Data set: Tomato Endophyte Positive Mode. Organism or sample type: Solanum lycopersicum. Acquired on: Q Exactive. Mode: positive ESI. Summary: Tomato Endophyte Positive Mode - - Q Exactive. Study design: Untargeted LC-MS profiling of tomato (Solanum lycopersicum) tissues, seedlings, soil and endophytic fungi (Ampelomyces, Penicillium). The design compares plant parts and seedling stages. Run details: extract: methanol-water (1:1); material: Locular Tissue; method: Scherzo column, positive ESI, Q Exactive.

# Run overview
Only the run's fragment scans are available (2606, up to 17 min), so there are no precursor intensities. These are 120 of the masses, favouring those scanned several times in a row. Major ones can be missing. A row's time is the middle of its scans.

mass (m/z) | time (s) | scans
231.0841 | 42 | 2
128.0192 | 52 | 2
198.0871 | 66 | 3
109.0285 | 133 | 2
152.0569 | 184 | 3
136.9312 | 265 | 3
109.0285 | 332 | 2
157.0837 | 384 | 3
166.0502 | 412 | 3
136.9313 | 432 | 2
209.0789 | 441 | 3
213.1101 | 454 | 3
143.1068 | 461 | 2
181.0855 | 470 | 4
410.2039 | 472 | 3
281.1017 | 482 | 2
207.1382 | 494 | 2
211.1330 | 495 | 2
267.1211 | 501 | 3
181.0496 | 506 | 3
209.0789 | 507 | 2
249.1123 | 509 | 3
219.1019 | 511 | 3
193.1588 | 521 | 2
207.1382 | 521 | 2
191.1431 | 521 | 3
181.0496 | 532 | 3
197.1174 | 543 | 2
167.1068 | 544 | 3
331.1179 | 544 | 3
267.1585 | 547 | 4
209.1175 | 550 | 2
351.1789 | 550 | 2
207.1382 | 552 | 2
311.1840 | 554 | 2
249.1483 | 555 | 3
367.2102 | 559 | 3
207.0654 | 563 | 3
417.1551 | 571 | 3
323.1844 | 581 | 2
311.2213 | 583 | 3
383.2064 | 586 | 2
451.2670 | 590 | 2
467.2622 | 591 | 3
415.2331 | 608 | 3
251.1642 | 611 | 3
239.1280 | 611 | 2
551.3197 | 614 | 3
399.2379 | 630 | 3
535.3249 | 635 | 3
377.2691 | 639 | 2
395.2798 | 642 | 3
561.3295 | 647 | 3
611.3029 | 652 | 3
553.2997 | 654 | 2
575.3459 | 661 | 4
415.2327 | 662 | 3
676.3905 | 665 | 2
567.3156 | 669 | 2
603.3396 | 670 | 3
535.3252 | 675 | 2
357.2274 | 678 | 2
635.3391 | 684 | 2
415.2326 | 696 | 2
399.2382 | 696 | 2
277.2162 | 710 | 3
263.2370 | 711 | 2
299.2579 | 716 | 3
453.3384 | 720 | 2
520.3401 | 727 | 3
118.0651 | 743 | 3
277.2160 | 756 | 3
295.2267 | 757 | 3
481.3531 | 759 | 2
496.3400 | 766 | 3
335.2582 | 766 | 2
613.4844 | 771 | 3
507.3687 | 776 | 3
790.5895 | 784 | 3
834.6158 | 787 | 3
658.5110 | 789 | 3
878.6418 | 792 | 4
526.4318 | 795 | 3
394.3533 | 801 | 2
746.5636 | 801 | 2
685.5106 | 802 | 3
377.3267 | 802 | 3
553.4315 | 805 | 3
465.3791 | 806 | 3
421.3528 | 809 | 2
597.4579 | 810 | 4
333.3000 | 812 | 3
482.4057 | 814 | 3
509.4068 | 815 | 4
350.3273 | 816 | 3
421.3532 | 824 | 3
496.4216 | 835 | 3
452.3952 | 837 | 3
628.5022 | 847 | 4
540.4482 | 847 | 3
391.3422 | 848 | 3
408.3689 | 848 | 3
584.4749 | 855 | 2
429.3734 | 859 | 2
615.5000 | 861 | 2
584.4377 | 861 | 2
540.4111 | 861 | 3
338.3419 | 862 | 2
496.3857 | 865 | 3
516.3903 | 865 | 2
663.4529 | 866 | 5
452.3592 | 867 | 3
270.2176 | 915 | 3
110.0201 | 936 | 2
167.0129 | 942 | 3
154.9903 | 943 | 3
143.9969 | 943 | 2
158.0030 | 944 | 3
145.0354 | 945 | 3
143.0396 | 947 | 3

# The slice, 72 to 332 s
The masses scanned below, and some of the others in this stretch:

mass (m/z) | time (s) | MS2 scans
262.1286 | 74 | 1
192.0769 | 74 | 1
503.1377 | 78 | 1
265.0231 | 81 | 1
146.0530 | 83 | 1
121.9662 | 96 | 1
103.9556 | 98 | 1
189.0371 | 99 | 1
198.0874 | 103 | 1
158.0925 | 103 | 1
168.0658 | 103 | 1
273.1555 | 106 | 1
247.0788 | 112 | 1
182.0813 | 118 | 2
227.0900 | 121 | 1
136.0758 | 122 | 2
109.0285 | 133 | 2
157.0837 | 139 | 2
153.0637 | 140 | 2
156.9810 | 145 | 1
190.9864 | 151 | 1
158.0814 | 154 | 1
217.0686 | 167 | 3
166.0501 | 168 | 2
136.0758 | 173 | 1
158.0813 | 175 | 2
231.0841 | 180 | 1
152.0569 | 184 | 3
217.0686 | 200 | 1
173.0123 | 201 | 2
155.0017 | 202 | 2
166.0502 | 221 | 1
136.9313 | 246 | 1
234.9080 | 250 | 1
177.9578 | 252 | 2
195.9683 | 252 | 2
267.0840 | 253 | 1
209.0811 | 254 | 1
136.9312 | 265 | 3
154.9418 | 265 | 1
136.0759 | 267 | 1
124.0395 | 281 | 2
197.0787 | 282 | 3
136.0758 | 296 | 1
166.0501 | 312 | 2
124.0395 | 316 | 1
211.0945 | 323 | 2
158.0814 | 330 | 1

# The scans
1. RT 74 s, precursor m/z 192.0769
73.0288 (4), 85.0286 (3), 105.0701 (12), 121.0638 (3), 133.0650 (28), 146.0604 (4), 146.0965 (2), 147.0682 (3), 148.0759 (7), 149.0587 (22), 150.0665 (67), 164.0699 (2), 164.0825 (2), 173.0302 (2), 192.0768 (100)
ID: Ion C9H10N3O2+, likely [M+H]+ of C9H9N3O2; structure open. (p = 0.84).
Peak formulas, by exact mass: 73.0288 C3H5O2+; 105.0701 C8H9+ loss of CHN3O2; 149.0587 C7H7N3O+•; 150.0665 C7H8N3O+ loss of C2H2O; 192.0768 C9H10N3O2+ (precursor)

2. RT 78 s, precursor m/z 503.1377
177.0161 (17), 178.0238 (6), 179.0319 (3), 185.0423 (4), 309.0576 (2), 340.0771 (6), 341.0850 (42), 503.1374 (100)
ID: Ion C19H28NaO14+, likely [M+Na]+ of C19H28O14; structure open. (p = 0.99). Class: Organooxygen compounds.
Peak formulas, by exact mass: 177.0161 C7H6NaO4+; 178.0238 C7H7NaO4+•; 179.0319 C7H8NaO4+; 185.0423 C6H10NaO5+; 309.0576 C12H14NaO8+; 340.0771 C13H17NaO9+•; 341.0850 C13H18NaO9+; 503.1374 C19H28NaO14+ (precursor)
Chance of each structure for C19H28O14 [M+Na]+: COc1cc(O)cc(OC2OC(CO)C(O)C(O)C2O)c1OC1OC(CO)C(O)C(O)C1O (in silico), p=11%; COc1c(OC2OC(CO)C(O)C(O)C2O)ccc(OC2OC(CO)C(O)C(O)C2O)c1O (in silico), p=4%; COc1cc(OC2OC(CO)C(O)C(O)C2O)cc(O)c1OC1OC(CO)C(O)C(O)C1O (in silico), p=4%; other, p=81%

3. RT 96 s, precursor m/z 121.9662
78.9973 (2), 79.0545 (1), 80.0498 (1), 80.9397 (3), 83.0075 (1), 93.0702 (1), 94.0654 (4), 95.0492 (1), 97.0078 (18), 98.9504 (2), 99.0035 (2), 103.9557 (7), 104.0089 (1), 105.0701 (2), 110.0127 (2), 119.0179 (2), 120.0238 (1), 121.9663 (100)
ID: Losses from the precursor: H2O to 103.9557. Formula: undetermined. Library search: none.

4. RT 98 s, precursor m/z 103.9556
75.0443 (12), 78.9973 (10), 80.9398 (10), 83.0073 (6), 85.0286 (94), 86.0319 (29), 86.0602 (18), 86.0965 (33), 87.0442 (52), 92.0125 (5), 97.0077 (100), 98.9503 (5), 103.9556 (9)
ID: Formula: undetermined. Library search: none.

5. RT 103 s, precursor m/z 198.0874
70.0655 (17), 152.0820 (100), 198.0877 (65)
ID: Ion C8H12N3O3+, likely [M+H]+ of C8H11N3O3; structure open. (p = 0.95).
Peak formulas, by exact mass: 70.0655 C4H8N+; 152.0820 C7H10N3O+ loss of CH2O2; 198.0877 C8H12N3O3+ (precursor)
Chance of each structure for C8H11N3O3 [M+H]+: N-Acetylhistidine, CC(=O)NC(Cc1cnc[nH]1)C(=O)O, p=15%; other, p=85%

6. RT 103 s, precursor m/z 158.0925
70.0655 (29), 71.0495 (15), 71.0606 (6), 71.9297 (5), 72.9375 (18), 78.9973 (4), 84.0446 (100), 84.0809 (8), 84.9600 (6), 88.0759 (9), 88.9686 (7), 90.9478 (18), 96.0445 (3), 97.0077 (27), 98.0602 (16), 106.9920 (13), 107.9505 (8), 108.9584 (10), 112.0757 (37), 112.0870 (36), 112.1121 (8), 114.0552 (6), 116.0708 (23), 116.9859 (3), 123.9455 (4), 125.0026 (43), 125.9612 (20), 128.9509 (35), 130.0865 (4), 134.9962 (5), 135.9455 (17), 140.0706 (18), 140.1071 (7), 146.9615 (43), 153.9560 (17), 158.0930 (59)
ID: Ion C6H12N3O2+, likely [M+H]+ of C6H11N3O2; structure open.

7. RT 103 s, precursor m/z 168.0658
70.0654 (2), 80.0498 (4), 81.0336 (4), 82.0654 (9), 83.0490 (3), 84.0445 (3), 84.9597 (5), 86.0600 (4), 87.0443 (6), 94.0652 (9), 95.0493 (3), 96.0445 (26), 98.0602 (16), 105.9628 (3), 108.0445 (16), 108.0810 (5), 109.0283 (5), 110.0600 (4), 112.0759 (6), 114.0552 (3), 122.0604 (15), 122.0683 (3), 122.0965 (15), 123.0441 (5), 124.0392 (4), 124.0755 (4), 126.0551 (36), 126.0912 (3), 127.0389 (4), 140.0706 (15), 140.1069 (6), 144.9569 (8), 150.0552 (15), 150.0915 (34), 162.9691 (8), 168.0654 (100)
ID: Composition C8H10NO3+; not identified further. (p = 0.98).
Peak formulas, by exact mass: 70.0654 C4H8N+ loss of C4H2O3; 80.0498 C5H6N+ loss of C3H4O3; 81.0336 C5H5O+ loss of C3H5NO2; 82.0654 C5H8N+ loss of C3H2O3; 83.0490 C5H7O+ loss of C3H3NO2; 84.0445 C4H6NO+ loss of C4H4O2; 86.0600 C4H8NO+ loss of C4H2O2; 87.0443 C4H7O2+ loss of C4H3NO; 94.0652 C6H8N+ loss of C2H2O3; 95.0493 C6H7O+ loss of C2H3NO2; 96.0445 C5H6NO+ loss of C3H4O2; 98.0602 C5H8NO+ loss of C3H2O2; 108.0445 C6H6NO+ loss of C2H4O2; 109.0283 C6H5O2+ loss of C2H5NO; 110.0600 C6H8NO+ loss of C2H2O2; 112.0759 C6H10NO+ loss of C2O2; 114.0552 C5H8NO2+ loss of C3H2O; 122.0604 C7H8NO+ loss of CH2O2; 123.0441 C7H7O2+ loss of CH3NO; 124.0392 C6H6NO2+ loss of C2H4O; 124.0755 C7H10NO+ loss of CO2; 126.0551 C6H8NO2+ loss of C2H2O; 127.0389 C6H7O3+ loss of C2H3N; 140.0706 C7H10NO2+ loss of CO; 150.0552 C8H8NO2+ loss of H2O; 168.0654 C8H10NO3+ (precursor)

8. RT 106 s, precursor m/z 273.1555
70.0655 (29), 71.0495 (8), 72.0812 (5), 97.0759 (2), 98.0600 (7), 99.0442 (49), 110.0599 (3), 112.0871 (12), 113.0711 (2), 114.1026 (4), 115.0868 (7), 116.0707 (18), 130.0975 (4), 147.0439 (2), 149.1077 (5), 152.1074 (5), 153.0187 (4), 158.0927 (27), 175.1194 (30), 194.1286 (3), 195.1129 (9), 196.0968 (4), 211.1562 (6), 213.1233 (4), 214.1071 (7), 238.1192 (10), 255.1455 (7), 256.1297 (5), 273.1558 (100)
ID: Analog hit: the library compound | CCC=CC(=O)NC(CCCNC(=N)N)C(=O)O | [M+H]+ | delta +15.9949 | +O. Ion C11H21N4O4+, neutral C11H20N4O4. Reads as an extra oxygen (hydroxylated or oxidized form). Treat the relationship as a lead only.
Peak formulas, by exact mass: 70.0655 C4H8N+; 71.0495 C4H7O+; 72.0812 C4H10N+; 97.0759 C5H9N2+; 98.0600 C5H8NO+; 99.0442 C5H7O2+; 112.0871 C5H10N3+; 113.0711 C5H9N2O+; 114.1026 C5H12N3+; 115.0868 C5H11N2O+; 116.0707 C5H10NO2+; 130.0975 C5H12N3O+; 152.1074 C9H14NO+; 158.0927 C6H12N3O2+; 175.1194 C6H15N4O2+ loss of C5H6O2; 194.1286 C10H16N3O+ loss of CH5NO3; 195.1129 C10H15N2O2+ loss of CH6N2O2; 213.1233 C10H17N2O3+ loss of CH4N2O; 214.1071 C10H16NO4+ loss of CH5N3; 255.1455 C11H19N4O3+ loss of H2O; 256.1297 C11H18N3O4+ loss of NH3; 273.1558 C11H21N4O4+ (precursor)

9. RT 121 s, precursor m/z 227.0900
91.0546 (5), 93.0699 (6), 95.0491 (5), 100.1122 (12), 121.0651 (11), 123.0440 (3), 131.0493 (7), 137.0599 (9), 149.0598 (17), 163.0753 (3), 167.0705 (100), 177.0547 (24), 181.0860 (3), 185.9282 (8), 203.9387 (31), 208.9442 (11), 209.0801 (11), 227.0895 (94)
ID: Losses from the precursor: H2O to 209.0801. By mass alone: 121.0651 C8H9O+, 95.0491 C6H7O+, 93.0699 C7H9+, 91.0546 C7H7+. Formula: undetermined. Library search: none.

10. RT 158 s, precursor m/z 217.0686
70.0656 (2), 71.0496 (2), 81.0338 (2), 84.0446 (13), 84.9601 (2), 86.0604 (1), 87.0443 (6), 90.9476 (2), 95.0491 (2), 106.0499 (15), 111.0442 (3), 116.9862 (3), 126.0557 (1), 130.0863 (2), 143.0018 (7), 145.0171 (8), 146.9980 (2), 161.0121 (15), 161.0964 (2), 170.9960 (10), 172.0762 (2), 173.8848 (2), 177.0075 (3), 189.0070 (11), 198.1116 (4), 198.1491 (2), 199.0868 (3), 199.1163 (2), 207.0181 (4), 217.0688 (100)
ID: By mass alone: 126.0557 C6H8NO2+, 106.0499 C3H8NO3+, 87.0443 C4H7O2+, 86.0604 C4H8NO+, 84.0446 C4H6NO+, 81.0338 C5H5O+, 71.0496 C4H7O+, 70.0656 C4H8N+. Possible markers: 84.0446 (glutamate or glutamine fragment). Formula: undetermined. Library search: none.

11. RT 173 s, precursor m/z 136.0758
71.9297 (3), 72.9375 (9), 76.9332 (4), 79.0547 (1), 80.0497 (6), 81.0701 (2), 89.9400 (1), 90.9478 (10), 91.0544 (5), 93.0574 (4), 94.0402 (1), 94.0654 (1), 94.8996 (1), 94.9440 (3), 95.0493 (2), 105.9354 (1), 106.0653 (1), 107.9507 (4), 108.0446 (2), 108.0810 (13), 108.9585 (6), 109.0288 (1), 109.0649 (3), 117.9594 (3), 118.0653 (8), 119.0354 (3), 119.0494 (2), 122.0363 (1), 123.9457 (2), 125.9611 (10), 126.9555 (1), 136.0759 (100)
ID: Composition C8H10NO+; not identified further.

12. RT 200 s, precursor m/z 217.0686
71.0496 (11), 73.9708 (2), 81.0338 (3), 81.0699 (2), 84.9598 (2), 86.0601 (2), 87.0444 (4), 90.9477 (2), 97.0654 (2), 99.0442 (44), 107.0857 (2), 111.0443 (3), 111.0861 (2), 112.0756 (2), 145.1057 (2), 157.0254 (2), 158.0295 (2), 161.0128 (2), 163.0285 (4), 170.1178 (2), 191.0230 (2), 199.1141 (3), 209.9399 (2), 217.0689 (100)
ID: By mass alone: 87.0444 C4H7O2+, 86.0601 C4H8NO+, 81.0338 C5H5O+, 71.0496 C4H7O+. Formula: undetermined. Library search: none.

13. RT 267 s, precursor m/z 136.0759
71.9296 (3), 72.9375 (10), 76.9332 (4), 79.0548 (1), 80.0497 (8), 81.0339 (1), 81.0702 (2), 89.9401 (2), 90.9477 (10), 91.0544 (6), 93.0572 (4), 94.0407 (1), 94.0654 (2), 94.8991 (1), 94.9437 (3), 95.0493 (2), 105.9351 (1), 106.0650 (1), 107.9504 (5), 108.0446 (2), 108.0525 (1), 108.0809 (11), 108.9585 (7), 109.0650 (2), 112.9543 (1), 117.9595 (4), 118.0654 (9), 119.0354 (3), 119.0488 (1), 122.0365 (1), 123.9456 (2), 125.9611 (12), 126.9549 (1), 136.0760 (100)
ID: Composition C8H10NO+; not identified further.

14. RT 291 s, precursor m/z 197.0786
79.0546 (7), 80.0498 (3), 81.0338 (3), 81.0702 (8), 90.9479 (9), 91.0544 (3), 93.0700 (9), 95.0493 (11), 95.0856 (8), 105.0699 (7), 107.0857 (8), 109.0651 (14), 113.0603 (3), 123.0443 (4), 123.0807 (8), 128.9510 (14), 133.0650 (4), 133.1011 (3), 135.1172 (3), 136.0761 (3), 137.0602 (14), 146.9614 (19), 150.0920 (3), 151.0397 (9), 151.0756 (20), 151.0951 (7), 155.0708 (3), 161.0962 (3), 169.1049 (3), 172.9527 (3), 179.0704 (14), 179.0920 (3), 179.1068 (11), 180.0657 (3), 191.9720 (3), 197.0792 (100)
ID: Ion formula probably C8H14NaO4+. This scan alone may not settle the call.

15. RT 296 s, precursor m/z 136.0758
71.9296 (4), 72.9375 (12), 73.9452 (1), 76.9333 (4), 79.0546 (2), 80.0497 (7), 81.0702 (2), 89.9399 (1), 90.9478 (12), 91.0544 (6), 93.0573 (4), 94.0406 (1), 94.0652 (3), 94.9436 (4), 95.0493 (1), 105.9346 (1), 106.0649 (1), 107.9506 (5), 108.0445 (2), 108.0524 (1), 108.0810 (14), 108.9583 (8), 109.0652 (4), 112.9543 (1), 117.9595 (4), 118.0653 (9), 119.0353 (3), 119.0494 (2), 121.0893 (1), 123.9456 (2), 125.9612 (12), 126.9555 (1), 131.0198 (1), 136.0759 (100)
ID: Composition C8H10NO+; not identified further.

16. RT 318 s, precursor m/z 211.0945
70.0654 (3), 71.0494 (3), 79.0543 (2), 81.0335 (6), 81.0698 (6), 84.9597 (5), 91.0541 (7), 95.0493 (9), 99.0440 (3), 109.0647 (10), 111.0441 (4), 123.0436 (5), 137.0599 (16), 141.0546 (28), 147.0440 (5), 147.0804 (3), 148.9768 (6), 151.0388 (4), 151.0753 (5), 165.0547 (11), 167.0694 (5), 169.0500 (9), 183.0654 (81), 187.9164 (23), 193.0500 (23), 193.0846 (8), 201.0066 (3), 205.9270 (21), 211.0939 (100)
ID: Ion formula probably C9H16NaO4+. This spectrum alone may not be enough to confirm it.

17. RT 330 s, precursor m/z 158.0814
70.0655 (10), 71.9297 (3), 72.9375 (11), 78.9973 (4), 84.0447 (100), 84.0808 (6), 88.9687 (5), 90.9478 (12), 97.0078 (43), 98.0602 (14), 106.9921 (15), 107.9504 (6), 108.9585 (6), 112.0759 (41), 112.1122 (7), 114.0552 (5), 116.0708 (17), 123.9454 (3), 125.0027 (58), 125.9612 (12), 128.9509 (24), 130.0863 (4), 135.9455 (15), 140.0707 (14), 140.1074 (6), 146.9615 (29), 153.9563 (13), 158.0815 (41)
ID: Composition C7H12NO3+; not identified further.

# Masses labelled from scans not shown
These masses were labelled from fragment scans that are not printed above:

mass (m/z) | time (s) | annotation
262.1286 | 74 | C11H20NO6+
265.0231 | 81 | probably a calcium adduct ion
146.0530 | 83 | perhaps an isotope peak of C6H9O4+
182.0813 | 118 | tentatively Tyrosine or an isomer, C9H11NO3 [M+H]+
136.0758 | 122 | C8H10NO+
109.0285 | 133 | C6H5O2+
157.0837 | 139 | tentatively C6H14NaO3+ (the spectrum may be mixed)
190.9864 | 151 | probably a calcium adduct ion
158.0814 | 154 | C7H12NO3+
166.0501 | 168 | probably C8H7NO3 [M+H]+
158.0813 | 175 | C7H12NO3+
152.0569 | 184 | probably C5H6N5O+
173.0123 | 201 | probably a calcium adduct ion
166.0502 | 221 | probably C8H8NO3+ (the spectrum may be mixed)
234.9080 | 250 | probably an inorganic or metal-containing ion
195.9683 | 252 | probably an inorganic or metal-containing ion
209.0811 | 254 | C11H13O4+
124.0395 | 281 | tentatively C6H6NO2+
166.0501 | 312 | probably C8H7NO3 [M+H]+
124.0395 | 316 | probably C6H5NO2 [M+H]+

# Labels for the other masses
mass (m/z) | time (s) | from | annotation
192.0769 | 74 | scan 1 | probably C9H9N3O2 [M+H]+
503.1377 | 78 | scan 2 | probably C19H28O14 [M+Na]+
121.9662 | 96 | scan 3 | no label
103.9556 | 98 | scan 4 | no label
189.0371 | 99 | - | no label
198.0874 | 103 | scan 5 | probably C8H11N3O3 [M+H]+
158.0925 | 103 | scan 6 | probably C6H11N3O2 [M+H]+
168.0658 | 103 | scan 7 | C8H10NO3+
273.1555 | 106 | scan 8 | probably C11H20N4O4 [M+H]+
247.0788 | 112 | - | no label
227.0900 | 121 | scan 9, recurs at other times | no label (perhaps background, or a peak's tail)
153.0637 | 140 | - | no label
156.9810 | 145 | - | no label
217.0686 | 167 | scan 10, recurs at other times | no label (perhaps background, or a peak's tail)
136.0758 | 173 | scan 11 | probably C8H10NO+
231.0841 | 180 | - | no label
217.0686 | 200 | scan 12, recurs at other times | no label (perhaps background, or a peak's tail)
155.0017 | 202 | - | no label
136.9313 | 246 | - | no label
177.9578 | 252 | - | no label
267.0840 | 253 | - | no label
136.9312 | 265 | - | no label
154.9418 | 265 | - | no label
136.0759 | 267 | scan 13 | probably C8H10NO+
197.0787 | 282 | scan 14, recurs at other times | tentatively C8H14NaO4+ (perhaps background, or a peak's tail)
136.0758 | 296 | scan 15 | probably C8H10NO+
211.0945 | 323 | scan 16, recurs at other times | tentatively C9H16NaO4+ (perhaps background, or a peak's tail)
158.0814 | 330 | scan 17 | probably C7H12NO3+